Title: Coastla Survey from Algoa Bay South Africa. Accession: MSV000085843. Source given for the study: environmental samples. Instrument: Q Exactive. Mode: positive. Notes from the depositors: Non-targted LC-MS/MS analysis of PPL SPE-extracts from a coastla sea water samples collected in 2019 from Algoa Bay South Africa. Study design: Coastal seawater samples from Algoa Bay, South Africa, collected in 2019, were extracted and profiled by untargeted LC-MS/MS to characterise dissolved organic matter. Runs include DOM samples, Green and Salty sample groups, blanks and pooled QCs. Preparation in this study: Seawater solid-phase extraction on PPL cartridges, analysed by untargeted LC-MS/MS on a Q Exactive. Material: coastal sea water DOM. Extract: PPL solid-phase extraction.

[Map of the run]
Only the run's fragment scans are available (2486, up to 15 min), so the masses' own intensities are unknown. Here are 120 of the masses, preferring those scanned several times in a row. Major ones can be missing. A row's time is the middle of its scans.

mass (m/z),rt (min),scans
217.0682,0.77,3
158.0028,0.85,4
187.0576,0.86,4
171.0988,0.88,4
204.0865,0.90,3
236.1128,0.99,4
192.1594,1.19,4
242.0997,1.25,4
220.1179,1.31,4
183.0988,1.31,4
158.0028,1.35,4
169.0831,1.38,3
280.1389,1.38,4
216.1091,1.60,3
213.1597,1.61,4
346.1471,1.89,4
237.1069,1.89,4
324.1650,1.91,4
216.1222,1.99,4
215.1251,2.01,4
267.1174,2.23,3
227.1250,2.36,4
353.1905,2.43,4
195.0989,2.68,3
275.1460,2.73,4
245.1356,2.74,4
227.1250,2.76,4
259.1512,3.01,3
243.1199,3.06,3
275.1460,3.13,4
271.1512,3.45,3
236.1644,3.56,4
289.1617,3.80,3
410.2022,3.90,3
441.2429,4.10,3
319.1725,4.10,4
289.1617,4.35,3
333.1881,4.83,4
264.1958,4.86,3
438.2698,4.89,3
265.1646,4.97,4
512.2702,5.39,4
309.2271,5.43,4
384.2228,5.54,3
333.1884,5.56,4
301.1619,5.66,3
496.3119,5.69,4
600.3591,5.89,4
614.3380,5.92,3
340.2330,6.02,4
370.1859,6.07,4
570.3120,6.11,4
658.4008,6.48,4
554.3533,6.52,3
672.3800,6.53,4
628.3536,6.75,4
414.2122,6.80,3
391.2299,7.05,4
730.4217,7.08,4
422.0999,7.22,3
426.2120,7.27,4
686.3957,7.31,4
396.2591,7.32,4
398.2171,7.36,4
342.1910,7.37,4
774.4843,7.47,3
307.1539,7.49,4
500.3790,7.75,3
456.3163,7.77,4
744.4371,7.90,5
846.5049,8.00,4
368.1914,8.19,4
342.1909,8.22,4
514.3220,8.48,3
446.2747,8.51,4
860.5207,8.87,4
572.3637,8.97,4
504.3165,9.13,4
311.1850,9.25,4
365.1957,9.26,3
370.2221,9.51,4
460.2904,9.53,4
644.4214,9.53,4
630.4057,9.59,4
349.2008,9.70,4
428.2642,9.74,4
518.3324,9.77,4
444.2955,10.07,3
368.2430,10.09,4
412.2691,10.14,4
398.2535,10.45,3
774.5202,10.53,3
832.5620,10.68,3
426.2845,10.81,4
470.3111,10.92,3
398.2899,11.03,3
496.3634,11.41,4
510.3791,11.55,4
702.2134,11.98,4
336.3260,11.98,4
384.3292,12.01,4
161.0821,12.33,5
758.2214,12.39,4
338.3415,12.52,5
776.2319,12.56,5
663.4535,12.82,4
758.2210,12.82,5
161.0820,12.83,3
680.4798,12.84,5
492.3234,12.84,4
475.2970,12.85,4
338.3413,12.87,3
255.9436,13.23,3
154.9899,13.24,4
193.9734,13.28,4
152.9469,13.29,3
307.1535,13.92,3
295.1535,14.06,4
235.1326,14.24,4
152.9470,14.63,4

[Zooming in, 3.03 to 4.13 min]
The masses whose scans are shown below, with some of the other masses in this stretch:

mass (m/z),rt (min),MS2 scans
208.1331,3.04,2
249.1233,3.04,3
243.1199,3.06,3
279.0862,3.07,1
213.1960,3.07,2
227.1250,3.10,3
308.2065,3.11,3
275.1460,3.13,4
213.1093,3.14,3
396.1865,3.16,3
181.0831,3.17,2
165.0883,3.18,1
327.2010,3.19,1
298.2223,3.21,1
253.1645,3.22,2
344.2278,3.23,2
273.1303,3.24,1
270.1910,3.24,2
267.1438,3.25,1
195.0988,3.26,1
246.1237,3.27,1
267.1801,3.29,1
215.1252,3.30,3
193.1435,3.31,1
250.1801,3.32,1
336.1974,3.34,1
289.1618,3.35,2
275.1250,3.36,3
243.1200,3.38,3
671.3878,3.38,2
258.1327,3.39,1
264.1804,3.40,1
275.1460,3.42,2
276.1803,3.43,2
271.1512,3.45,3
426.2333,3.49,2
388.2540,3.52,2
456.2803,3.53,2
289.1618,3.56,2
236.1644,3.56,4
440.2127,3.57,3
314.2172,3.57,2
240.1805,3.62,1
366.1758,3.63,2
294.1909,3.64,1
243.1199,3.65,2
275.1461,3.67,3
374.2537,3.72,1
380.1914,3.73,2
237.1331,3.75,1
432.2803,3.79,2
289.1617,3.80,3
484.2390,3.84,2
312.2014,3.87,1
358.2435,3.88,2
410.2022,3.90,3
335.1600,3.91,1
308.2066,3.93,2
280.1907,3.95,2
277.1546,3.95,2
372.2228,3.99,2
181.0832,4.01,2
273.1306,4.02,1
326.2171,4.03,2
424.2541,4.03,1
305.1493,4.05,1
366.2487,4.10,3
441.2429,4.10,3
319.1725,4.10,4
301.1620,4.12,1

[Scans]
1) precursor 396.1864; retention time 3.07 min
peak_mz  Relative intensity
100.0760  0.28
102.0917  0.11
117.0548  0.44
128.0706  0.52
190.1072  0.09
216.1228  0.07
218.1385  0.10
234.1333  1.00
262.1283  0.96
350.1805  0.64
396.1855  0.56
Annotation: The ion is C16H30NO10+. Estimated probability 0.99. Likely class: Carboxylic acids and derivatives.
Peak assignments: 396.1855 precursor; 350.1805 C15H28NO8+ loss of CH2O2; 262.1283 C11H20NO6+; 234.1333 C10H20NO5+; 218.1385 C10H20NO4+; 216.1228 C10H18NO4+; 190.1072 C8H16NO4+; 128.0706 C6H10NO2+; 117.0548 C5H9O3+; 102.0917 C5H12NO+; 100.0760 C5H10NO+

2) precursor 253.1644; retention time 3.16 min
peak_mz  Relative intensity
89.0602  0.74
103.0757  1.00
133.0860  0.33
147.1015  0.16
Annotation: The ion is C11H25O6+. Estimated probability 1.00. Likely class: Organooxygen compounds.
Peak assignments: 147.1015 C7H15O3+; 133.0860 C6H13O3+; 103.0757 C5H11O2+; 89.0602 C4H9O2+

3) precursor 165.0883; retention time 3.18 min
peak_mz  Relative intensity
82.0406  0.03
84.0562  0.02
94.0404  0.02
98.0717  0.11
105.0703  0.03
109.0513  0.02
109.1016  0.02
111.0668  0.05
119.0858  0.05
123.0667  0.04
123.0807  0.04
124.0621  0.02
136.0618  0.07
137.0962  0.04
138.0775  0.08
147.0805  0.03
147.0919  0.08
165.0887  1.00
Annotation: Tentative composition C6H9N6+. Estimated probability 0.67.
Peak assignments: 165.0887 precursor; 138.0775 C5H8N5+ loss of HCN; 136.0618 C5H6N5+ loss of CH3N; 123.0667 C5H7N4+ loss of CH2N2; 111.0668 C4H7N4+ loss of C2H2N2; 109.0513 C4H5N4+ loss of C2H4N2; 98.0717 C4H8N3+ loss of C2HN3; 94.0404 C4H4N3+ loss of C2H5N3; 84.0562 C3H6N3+ loss of C3H3N3; 82.0406 C3H4N3+ loss of C3H5N3

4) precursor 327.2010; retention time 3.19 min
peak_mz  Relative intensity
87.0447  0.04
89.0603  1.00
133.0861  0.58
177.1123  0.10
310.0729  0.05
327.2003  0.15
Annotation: [M+H]+ of C14H30O8; a weak lead is heptaethylene glycol, OCCOCCOCCOCCOCCOCCOCCO or something close to it. Estimated probability 0.67.
Possible structures for C14H30O8 [M+H]+ (probability): 0.13 heptaethylene glycol, OCCOCCOCCOCCOCCOCCOCCO; 0.87 other
Peak assignments: 327.2003 precursor; 177.1123 C8H17O4+; 133.0861 C6H13O3+; 89.0603 C4H9O2+; 87.0447 C4H7O2+

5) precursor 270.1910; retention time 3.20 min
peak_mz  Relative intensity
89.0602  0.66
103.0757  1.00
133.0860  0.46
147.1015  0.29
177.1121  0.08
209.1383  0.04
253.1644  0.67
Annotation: Best structure, with high confidence: 2,5,8,11,14-Pentaoxahexadecan-16-ol, COCCOCCOCCOCCOCCO (C11H24O6, [M+NH4]+). Estimated probability 0.95. Likely class: Organooxygen compounds.
Possible structures for C11H24O6 [M+NH4]+ (probability): 0.95 2,5,8,11,14-Pentaoxahexadecan-16-ol, COCCOCCOCCOCCOCCO; 0.05 other
Peak assignments: 253.1644 C11H25O6+ loss of NH3; 209.1383 C9H21O5+ loss of C2H7NO; 177.1121 C8H17O4+; 147.1015 C7H15O3+ (*CCOCCOCCOC); 133.0860 C6H13O3+; 103.0757 C5H11O2+ (*CCOCCOC); 89.0602 C4H9O2+

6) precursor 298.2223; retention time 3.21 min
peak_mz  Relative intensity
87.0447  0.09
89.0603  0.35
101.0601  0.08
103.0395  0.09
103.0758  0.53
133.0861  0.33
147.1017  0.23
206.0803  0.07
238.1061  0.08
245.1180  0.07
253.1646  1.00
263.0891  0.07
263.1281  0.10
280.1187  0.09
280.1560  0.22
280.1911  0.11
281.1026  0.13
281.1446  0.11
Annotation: C13H32NO6+; most likely C13H28O6 as [M+NH4]+. No structure assigned. Estimated probability 0.87.
Peak assignments: 253.1646 C11H25O6+ loss of C2H7N; 147.1017 C7H15O3+; 133.0861 C6H13O3+; 103.0758 C5H11O2+; 103.0395 C4H7O3+; 101.0601 C5H9O2+; 89.0603 C4H9O2+; 87.0447 C4H7O2+

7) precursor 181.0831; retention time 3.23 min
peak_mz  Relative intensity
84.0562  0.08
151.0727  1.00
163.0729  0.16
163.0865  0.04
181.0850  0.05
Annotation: Tentative composition C8H14NaO3+. This spectrum alone may not be enough to confirm it. Estimated probability 0.52.
Peak assignments: 181.0850 precursor; 163.0729 C8H12NaO2+ loss of H2O; 151.0727 C7H12NaO2+ loss of CH2O

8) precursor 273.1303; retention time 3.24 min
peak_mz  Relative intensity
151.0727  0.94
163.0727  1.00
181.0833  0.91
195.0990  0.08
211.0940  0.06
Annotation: Not annotated.

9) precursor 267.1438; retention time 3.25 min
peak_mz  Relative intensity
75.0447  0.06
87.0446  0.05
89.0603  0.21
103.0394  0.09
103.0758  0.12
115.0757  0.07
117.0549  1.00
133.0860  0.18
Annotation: C11H23O7+; most likely C11H22O7 as [M+H]+. No structure assigned. Estimated probability 0.98. Likely class: Carboxylic acids and derivatives.
Possible structures for C11H22O7 [M+H]+ (probability): 0.37 COC(=O)COCCOCCOCCOCCO; 0.63 other
Peak assignments: 133.0860 C6H13O3+; 117.0549 C5H9O3+; 115.0757 C6H11O2+; 103.0758 C5H11O2+; 103.0394 C4H7O3+; 89.0603 C4H9O2+; 87.0446 C4H7O2+; 75.0447 C3H7O2+

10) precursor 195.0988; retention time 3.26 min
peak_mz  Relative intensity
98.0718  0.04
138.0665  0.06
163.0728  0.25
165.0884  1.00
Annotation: Tentative composition C9H16NaO3+. This spectrum alone may not be enough to confirm it. Estimated probability 0.62.
Peak assignments: 165.0884 C8H14NaO2+ loss of CH2O; 163.0728 C8H12NaO2+ loss of CH4O

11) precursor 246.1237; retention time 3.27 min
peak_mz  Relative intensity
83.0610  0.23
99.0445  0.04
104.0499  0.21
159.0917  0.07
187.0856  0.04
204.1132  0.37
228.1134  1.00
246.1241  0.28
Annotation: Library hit: 4-Acetamidoantipyrine; C13H15N3O2; [M+H]+; CC(=O)Nc1c(C)n(C)n(-c2ccccc2)c1=O. (Azoles).
Peak assignments: 246.1241 precursor; 228.1134 C13H14N3O+ loss of H2O; 204.1132 C11H14N3O+ loss of C2H2O; 159.0917 C10H11N2+ loss of C3H5NO2; 104.0499 C7H6N+; 83.0610 C4H7N2+

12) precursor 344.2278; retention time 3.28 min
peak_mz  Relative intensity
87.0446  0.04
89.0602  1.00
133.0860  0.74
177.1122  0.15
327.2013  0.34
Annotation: Appears at about the same time as scan 4, and together they fit one molecule, C14H30O8, as [M+H]+ there and [M+NH4]+ here. Best structure, with high confidence: heptaethylene glycol, OCCOCCOCCOCCOCCOCCOCCO (C14H30O8, [M+NH4]+). Estimated probability 0.96. Likely class: Organooxygen compounds.
Possible structures for C14H30O8 [M+NH4]+ (probability): 0.96 heptaethylene glycol, OCCOCCOCCOCCOCCOCCOCCO; 0.04 other
Peak assignments: 327.2013 C14H31O8+ loss of NH3; 177.1122 C8H17O4+ (*CCOCCOCCOCCO); 133.0860 C6H13O3+ (*CCOCCOCCO); 89.0602 C4H9O2+ (*CCOCCO); 87.0446 C4H7O2+

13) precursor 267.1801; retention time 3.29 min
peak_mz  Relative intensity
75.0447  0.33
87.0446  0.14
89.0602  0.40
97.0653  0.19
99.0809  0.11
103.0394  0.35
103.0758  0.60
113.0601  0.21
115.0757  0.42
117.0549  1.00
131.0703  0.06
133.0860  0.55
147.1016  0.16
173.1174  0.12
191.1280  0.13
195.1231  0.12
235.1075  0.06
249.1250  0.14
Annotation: C12H27O6+; most likely C12H26O6 as [M+H]+. No structure assigned. Estimated probability 0.88.
Possible structures for C12H26O6 [M+H]+ (probability): 0.07 1-[2,3-bis(2-hydroxypropoxy)propoxy]propan-2-ol, CC(O)COCC(COCC(C)O)OCC(C)O; 0.07 3-[2,3-bis(3-hydroxypropoxy)propoxy]propan-1-ol, OCCCOCC(COCCCO)OCCCO; 0.86 other
Peak assignments: 195.1231 C8H19O5+ loss of C4H8O; 191.1280 C9H19O4+ loss of C3H8O2; 173.1174 C9H17O3+; 147.1016 C7H15O3+; 133.0860 C6H13O3+; 131.0703 C6H11O3+; 117.0549 C5H9O3+; 115.0757 C6H11O2+; 113.0601 C6H9O2+; 103.0758 C5H11O2+; 103.0394 C4H7O3+; 99.0809 C6H11O+; 97.0653 C6H9O+; 89.0602 C4H9O2+; 87.0446 C4H7O2+; 75.0447 C3H7O2+

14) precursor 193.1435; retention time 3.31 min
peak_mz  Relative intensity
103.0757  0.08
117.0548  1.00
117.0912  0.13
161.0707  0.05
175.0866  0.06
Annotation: Tentative composition C9H21O4+. Much of the strong signal is not assigned to this ion.

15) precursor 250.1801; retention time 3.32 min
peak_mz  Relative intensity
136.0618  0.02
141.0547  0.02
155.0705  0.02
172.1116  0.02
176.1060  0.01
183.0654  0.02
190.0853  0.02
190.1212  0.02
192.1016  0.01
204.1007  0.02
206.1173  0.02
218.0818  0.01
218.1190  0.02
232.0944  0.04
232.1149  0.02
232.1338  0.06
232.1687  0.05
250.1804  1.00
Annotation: C15H24NO2+; most likely C15H23NO2 as [M+H]+. No structure assigned.

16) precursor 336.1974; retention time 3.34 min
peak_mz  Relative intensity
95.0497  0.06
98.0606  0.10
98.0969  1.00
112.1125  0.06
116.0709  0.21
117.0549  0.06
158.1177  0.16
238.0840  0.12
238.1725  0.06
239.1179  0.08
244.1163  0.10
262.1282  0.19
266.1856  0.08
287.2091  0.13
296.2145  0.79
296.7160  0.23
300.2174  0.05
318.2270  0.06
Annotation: Low-mass fragments fit 158.1177 C8H16NO2+, 117.0549 C5H9O3+, 116.0709 C5H10NO2+, 112.1125 C7H14N+, 98.0969 C6H12N+, 98.0606 C5H8NO+, 95.0497 C6H7O+.

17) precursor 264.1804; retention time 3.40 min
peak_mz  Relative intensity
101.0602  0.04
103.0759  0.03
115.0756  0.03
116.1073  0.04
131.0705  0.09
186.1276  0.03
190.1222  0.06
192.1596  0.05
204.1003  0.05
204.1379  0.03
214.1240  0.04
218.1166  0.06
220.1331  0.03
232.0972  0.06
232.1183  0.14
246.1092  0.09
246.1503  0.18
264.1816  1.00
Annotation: Tentative composition C12H26NO5+. This spectrum alone may not be enough to confirm it.

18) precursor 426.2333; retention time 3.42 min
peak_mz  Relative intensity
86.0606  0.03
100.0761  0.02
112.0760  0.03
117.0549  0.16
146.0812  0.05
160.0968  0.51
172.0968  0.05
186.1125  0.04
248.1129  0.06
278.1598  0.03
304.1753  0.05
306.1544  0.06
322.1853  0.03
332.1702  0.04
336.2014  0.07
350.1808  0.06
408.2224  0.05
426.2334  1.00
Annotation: Tentative composition C18H36NO10+. Estimated probability 0.75.
Peak assignments: 426.2334 precursor; 408.2224 C18H34NO9+ loss of H2O; 350.1808 C15H28NO8+ loss of C3H8O2; 336.2014 C15H30NO7+ loss of C3H6O3; 332.1702 C15H26NO7+; 306.1544 C13H24NO7+; 304.1753 C14H26NO6+; 278.1598 C12H24NO6+; 248.1129 C10H18NO6+; 186.1125 C9H16NO3+; 172.0968 C8H14NO3+; 160.0968 C7H14NO3+; 146.0812 C6H12NO3+; 117.0549 C5H9O3+; 112.0760 C6H10NO+; 100.0761 C5H10NO+; 86.0606 C4H8NO+

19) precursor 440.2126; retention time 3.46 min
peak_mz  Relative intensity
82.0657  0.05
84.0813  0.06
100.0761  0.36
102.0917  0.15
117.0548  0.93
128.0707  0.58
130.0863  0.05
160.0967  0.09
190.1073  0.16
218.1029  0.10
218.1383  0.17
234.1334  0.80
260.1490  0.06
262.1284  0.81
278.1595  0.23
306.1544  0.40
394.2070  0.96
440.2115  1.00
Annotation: C18H34NO11+; most likely C18H33NO11 as [M+H]+. No structure assigned. Estimated probability 0.92. Likely class: Carboxylic acids and derivatives.
Peak assignments: 440.2115 precursor; 394.2070 C17H32NO9+ loss of CH2O2; 306.1544 C13H24NO7+; 278.1595 C12H24NO6+; 262.1284 C11H20NO6+; 260.1490 C12H22NO5+; 234.1334 C10H20NO5+; 218.1383 C10H20NO4+; 218.1029 C9H16NO5+; 190.1073 C8H16NO4+; 160.0967 C7H14NO3+; 130.0863 C6H12NO2+; 128.0707 C6H10NO2+; 117.0548 C5H9O3+; 102.0917 C5H12NO+; 100.0761 C5H10NO+; 84.0813 C5H10N+; 82.0657 C5H8N+

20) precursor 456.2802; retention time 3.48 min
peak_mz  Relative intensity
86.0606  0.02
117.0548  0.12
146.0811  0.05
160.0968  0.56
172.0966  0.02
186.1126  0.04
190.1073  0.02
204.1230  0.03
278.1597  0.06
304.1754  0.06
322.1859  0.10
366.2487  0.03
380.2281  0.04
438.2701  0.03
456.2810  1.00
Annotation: Tentative composition C20H42NO10+. Estimated probability 0.80.
Peak assignments: 456.2810 precursor; 438.2701 C20H40NO9+ loss of H2O; 380.2281 C17H34NO8+ loss of C3H8O2; 366.2487 C17H36NO7+ loss of C3H6O3; 322.1859 C14H28NO7+; 278.1597 C12H24NO6+; 204.1230 C9H18NO4+; 190.1073 C8H16NO4+; 186.1126 C9H16NO3+; 172.0966 C8H14NO3+; 160.0968 C7H14NO3+; 146.0811 C6H12NO3+; 117.0548 C5H9O3+; 86.0606 C4H8NO+

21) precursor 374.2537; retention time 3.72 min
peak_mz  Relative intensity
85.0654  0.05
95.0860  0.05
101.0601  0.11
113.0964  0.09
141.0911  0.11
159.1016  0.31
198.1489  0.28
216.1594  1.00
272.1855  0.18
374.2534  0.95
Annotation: Tentative composition C19H36NO6+. Estimated probability 0.75.
Peak assignments: 374.2534 precursor; 272.1855 C14H26NO4+; 216.1594 C11H22NO3+; 198.1489 C11H20NO2+; 159.1016 C8H15O3+; 141.0911 C8H13O2+; 113.0964 C7H13O+; 101.0601 C5H9O2+; 95.0860 C7H11+; 85.0654 C5H9O+

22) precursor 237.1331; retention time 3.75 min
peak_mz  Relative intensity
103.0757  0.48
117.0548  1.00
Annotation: C10H21O6+; most likely C10H20O6 as [M+H]+. No structure assigned. Estimated probability 0.99. Likely class: Carboxylic acids and derivatives.
Possible structures for C10H20O6 [M+H]+ (probability): 0.39 methyl 2-[2-[2-(2-methoxyethoxy)ethoxy]ethoxy]acetate, COCCOCCOCCOCC(=O)OC; 0.24 2-[2-(2-methoxyethoxy)ethoxy]ethyl 2-methoxyacetate, COCCOCCOCCOC(=O)COC; 0.37 other
Peak assignments: 117.0548 C5H9O3+; 103.0757 C5H11O2+

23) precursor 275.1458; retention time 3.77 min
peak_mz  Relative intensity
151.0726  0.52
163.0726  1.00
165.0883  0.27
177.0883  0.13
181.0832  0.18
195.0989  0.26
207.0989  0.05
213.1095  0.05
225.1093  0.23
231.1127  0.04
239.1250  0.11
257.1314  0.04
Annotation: Tentative composition C9H19N6O4+. Estimated probability 0.61.
Possible structures for C9H18N6O4 [M+H]+ (probability): 0.09 COCN(CO)c1nc(N)nc(N(CO)COC)n1 (in silico); 0.07 COCN(COC)c1nc(N)nc(N(CO)CO)n1; 0.04 COCNc1nc(NCOC)nc(N(CO)CO)n1; 0.80 other
Peak assignments: 239.1250 C9H15N6O2+ loss of 2 H2O; 225.1093 C8H13N6O2+; 213.1095 C7H13N6O2+ loss of C2H6O2; 207.0989 C8H11N6O+; 195.0989 C7H11N6O+; 181.0832 C6H9N6O+; 165.0883 C6H9N6+; 163.0726 C6H7N6+

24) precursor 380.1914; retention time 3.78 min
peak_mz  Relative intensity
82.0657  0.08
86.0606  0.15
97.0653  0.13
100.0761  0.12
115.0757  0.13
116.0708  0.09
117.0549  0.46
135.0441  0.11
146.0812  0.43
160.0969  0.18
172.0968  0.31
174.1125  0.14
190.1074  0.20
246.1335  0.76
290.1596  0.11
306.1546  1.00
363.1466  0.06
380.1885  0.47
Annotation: C16H30NO9+; most likely C16H29NO9 as [M+H]+. No structure assigned. Estimated probability 0.93.
Peak assignments: 380.1885 precursor; 306.1546 C13H24NO7+ loss of C3H6O2; 290.1596 C13H24NO6+ loss of C3H6O3; 246.1335 C11H20NO5+; 190.1074 C8H16NO4+; 174.1125 C8H16NO3+; 172.0968 C8H14NO3+; 160.0969 C7H14NO3+; 146.0812 C6H12NO3+; 135.0441 C8H7O2+; 117.0549 C5H9O3+; 116.0708 C5H10NO2+; 115.0757 C6H11O2+; 100.0761 C5H10NO+; 97.0653 C6H9O+; 86.0606 C4H8NO+; 82.0657 C5H8N+

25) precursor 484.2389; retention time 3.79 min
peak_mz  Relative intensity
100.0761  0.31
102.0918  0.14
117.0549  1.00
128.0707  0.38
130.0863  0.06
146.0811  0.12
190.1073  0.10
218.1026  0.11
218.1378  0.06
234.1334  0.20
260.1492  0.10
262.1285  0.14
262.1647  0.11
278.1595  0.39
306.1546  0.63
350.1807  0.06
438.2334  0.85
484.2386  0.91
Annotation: The ion is C20H38NO12+. Estimated probability 0.97. Likely class: Carboxylic acids and derivatives.
Peak assignments: 484.2386 precursor; 438.2334 C19H36NO10+ loss of CH2O2; 350.1807 C15H28NO8+; 306.1546 C13H24NO7+; 278.1595 C12H24NO6+; 262.1647 C12H24NO5+; 262.1285 C11H20NO6+; 260.1492 C12H22NO5+; 234.1334 C10H20NO5+; 218.1026 C9H16NO5+; 190.1073 C8H16NO4+; 146.0811 C6H12NO3+; 130.0863 C6H12NO2+; 128.0707 C6H10NO2+; 117.0549 C5H9O3+; 102.0918 C5H12NO+; 100.0761 C5H10NO+

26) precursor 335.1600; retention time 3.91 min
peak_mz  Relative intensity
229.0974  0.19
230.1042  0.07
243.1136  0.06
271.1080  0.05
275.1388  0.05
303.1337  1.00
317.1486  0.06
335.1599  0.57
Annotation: The ion is C17H23N2O5+. Estimated probability 0.90.
Peak assignments: 335.1599 precursor; 303.1337 C16H19N2O4+ loss of CH4O; 275.1388 C15H19N2O3+ loss of C2H4O2; 271.1080 C15H15N2O3+; 243.1136 C14H15N2O2+ loss of C3H8O3; 229.0974 C13H13N2O2+

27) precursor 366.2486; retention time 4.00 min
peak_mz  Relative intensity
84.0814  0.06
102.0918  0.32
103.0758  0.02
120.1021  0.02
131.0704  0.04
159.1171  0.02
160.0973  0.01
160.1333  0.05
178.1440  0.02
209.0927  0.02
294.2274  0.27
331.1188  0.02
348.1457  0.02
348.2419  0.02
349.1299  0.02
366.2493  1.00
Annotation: Tentative composition C17H36NO7+. Estimated probability 0.67.
Peak assignments: 366.2493 precursor; 294.2274 C14H32NO5+ loss of C3H4O2; 178.1440 C8H20NO3+; 160.1333 C8H18NO2+; 160.0973 C7H14NO3+; 159.1171 C12H15+; 131.0704 C6H11O3+; 120.1021 C5H14NO2+; 103.0758 C5H11O2+; 102.0918 C5H12NO+; 84.0814 C5H10N+

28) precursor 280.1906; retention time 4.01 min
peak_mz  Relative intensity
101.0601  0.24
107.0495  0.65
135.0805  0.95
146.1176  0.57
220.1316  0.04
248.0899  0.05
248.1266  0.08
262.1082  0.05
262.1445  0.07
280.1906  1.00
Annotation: C16H26NO3+; most likely C16H25NO3 as [M+H]+. No structure assigned. Estimated probability 0.91.
Peak assignments: 280.1906 precursor; 146.1176 C7H16NO2+; 135.0805 C9H11O+; 107.0495 C7H7O+; 101.0601 C5H9O2+

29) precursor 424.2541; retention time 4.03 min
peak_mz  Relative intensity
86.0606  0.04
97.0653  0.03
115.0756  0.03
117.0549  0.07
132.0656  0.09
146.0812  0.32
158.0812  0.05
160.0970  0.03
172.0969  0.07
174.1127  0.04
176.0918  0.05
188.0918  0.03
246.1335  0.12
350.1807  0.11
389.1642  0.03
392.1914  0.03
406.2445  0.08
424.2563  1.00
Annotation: Level 4: C19H38NO9+.
Peak assignments: 424.2563 precursor; 406.2445 C19H36NO8+ loss of H2O; 350.1807 C15H28NO8+ loss of C4H10O; 246.1335 C11H20NO5+; 188.0918 C8H14NO4+; 176.0918 C7H14NO4+; 174.1127 C8H16NO3+; 172.0969 C8H14NO3+; 160.0970 C7H14NO3+; 158.0812 C7H12NO3+; 146.0812 C6H12NO3+; 132.0656 C5H10NO3+; 117.0549 C5H9O3+; 115.0756 C6H11O2+; 97.0653 C6H9O+; 86.0606 C4H8NO+

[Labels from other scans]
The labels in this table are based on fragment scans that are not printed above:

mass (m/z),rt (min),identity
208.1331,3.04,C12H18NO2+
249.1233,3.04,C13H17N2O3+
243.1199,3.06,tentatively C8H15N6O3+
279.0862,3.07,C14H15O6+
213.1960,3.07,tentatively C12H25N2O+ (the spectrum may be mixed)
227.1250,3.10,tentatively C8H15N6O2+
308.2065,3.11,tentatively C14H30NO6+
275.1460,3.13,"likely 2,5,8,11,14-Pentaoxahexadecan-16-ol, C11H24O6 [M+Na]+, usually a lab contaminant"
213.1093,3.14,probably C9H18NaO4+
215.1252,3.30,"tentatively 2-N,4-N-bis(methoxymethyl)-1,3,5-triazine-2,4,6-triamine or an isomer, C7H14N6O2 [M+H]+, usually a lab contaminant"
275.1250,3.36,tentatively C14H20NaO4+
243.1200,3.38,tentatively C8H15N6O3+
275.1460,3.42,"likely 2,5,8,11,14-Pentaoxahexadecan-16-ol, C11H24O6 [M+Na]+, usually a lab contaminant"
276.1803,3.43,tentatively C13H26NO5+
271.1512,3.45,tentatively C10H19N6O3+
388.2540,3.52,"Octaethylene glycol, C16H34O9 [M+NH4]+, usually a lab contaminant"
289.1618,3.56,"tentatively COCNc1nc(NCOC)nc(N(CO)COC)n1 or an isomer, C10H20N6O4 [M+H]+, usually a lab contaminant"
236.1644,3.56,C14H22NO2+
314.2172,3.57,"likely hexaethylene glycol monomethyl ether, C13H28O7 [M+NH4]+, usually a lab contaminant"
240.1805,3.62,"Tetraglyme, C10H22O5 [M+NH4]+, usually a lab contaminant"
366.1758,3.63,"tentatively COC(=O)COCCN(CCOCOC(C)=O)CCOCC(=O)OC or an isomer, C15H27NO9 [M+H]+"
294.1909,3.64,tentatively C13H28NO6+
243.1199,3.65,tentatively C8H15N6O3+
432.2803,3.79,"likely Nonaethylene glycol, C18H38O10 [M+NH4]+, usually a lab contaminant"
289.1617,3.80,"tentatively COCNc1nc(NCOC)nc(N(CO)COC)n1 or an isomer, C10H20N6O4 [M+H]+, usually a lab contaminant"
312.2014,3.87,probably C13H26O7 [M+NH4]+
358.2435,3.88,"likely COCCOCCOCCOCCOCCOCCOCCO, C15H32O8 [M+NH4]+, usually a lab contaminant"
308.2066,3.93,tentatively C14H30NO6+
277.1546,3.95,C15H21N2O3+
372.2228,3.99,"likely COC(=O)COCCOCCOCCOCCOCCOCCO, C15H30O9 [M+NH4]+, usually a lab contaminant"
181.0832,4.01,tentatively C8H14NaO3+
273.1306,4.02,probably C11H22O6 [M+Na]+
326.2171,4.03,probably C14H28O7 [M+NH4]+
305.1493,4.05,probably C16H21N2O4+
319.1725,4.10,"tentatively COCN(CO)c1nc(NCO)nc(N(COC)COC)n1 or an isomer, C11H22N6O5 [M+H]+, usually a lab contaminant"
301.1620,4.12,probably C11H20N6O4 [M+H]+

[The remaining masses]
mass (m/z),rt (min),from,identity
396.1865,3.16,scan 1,"C16H30NO10+, in a PEG-type series, so probably a contaminant"
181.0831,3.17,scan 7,tentatively C8H14NaO3+
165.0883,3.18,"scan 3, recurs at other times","tentatively C6H9N6+ (perhaps background, or a peak's tail)"
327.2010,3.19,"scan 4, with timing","probably [M+H]+ of the molecule that gives 344.2278 (heptaethylene glycol), usually a lab contaminant"
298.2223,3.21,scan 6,probably C13H28O6 [M+NH4]+
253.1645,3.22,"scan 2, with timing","probably [M+H]+ of the molecule that gives 270.1910 (2,5,8,11,14-Pentaoxahexadecan-16-ol), usually a lab contaminant"
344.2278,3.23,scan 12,"heptaethylene glycol, C14H30O8 [M+NH4]+, usually a lab contaminant"
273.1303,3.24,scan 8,unassigned
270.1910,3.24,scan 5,"2,5,8,11,14-Pentaoxahexadecan-16-ol, C11H24O6 [M+NH4]+, usually a lab contaminant"
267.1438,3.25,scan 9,probably C11H22O7 [M+H]+
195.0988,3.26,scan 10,tentatively C9H16NaO3+
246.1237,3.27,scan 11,"putatively 4-Acetamidoantipyrine, C13H15N3O2 [M+H]+"
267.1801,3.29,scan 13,probably C12H26O6 [M+H]+
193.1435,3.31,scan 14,tentatively C9H21O4+ (the spectrum may be mixed)
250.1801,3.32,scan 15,probably C15H23NO2 [M+H]+
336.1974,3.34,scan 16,unassigned
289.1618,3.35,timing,probably [M+Na]+ of the molecule that gives 267.1801 (C12H26O6)
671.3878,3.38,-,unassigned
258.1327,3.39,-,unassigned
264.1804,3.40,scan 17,tentatively C12H26NO5+
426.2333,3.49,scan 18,tentatively C18H36NO10+
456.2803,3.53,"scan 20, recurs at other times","tentatively C20H42NO10+ (perhaps background, or a peak's tail)"
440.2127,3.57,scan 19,"probably C18H33NO11 [M+H]+, in a PEG-type series, so probably a contaminant"
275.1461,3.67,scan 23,tentatively C9H19N6O4+
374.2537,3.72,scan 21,tentatively C19H36NO6+
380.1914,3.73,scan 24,probably C16H29NO9 [M+H]+
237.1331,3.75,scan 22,probably C10H20O6 [M+H]+
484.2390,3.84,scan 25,"C20H38NO12+, in a PEG-type series, so probably a contaminant"
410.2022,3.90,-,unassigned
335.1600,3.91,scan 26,C17H23N2O5+
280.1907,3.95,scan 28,probably C16H25NO3 [M+H]+
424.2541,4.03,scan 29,C19H38NO9+
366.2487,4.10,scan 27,tentatively C17H36NO7+
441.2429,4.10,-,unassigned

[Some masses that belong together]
- At 3.23 min, 2 masses probably come from one molecule, heptaethylene glycol (C14H30O8), usually a lab contaminant: 344.2278 [M+NH4]+ and 327.2010 [M+H]+.
- At 3.24 min, 2 masses probably come from one molecule, 2,5,8,11,14-Pentaoxahexadecan-16-ol (C11H24O6), usually a lab contaminant: 270.1910 [M+NH4]+ and 253.1645 [M+H]+.
- At 3.29 min, 2 masses probably come from one molecule, C12H26O6: 267.1801 [M+H]+ and 289.1618 [M+Na]+.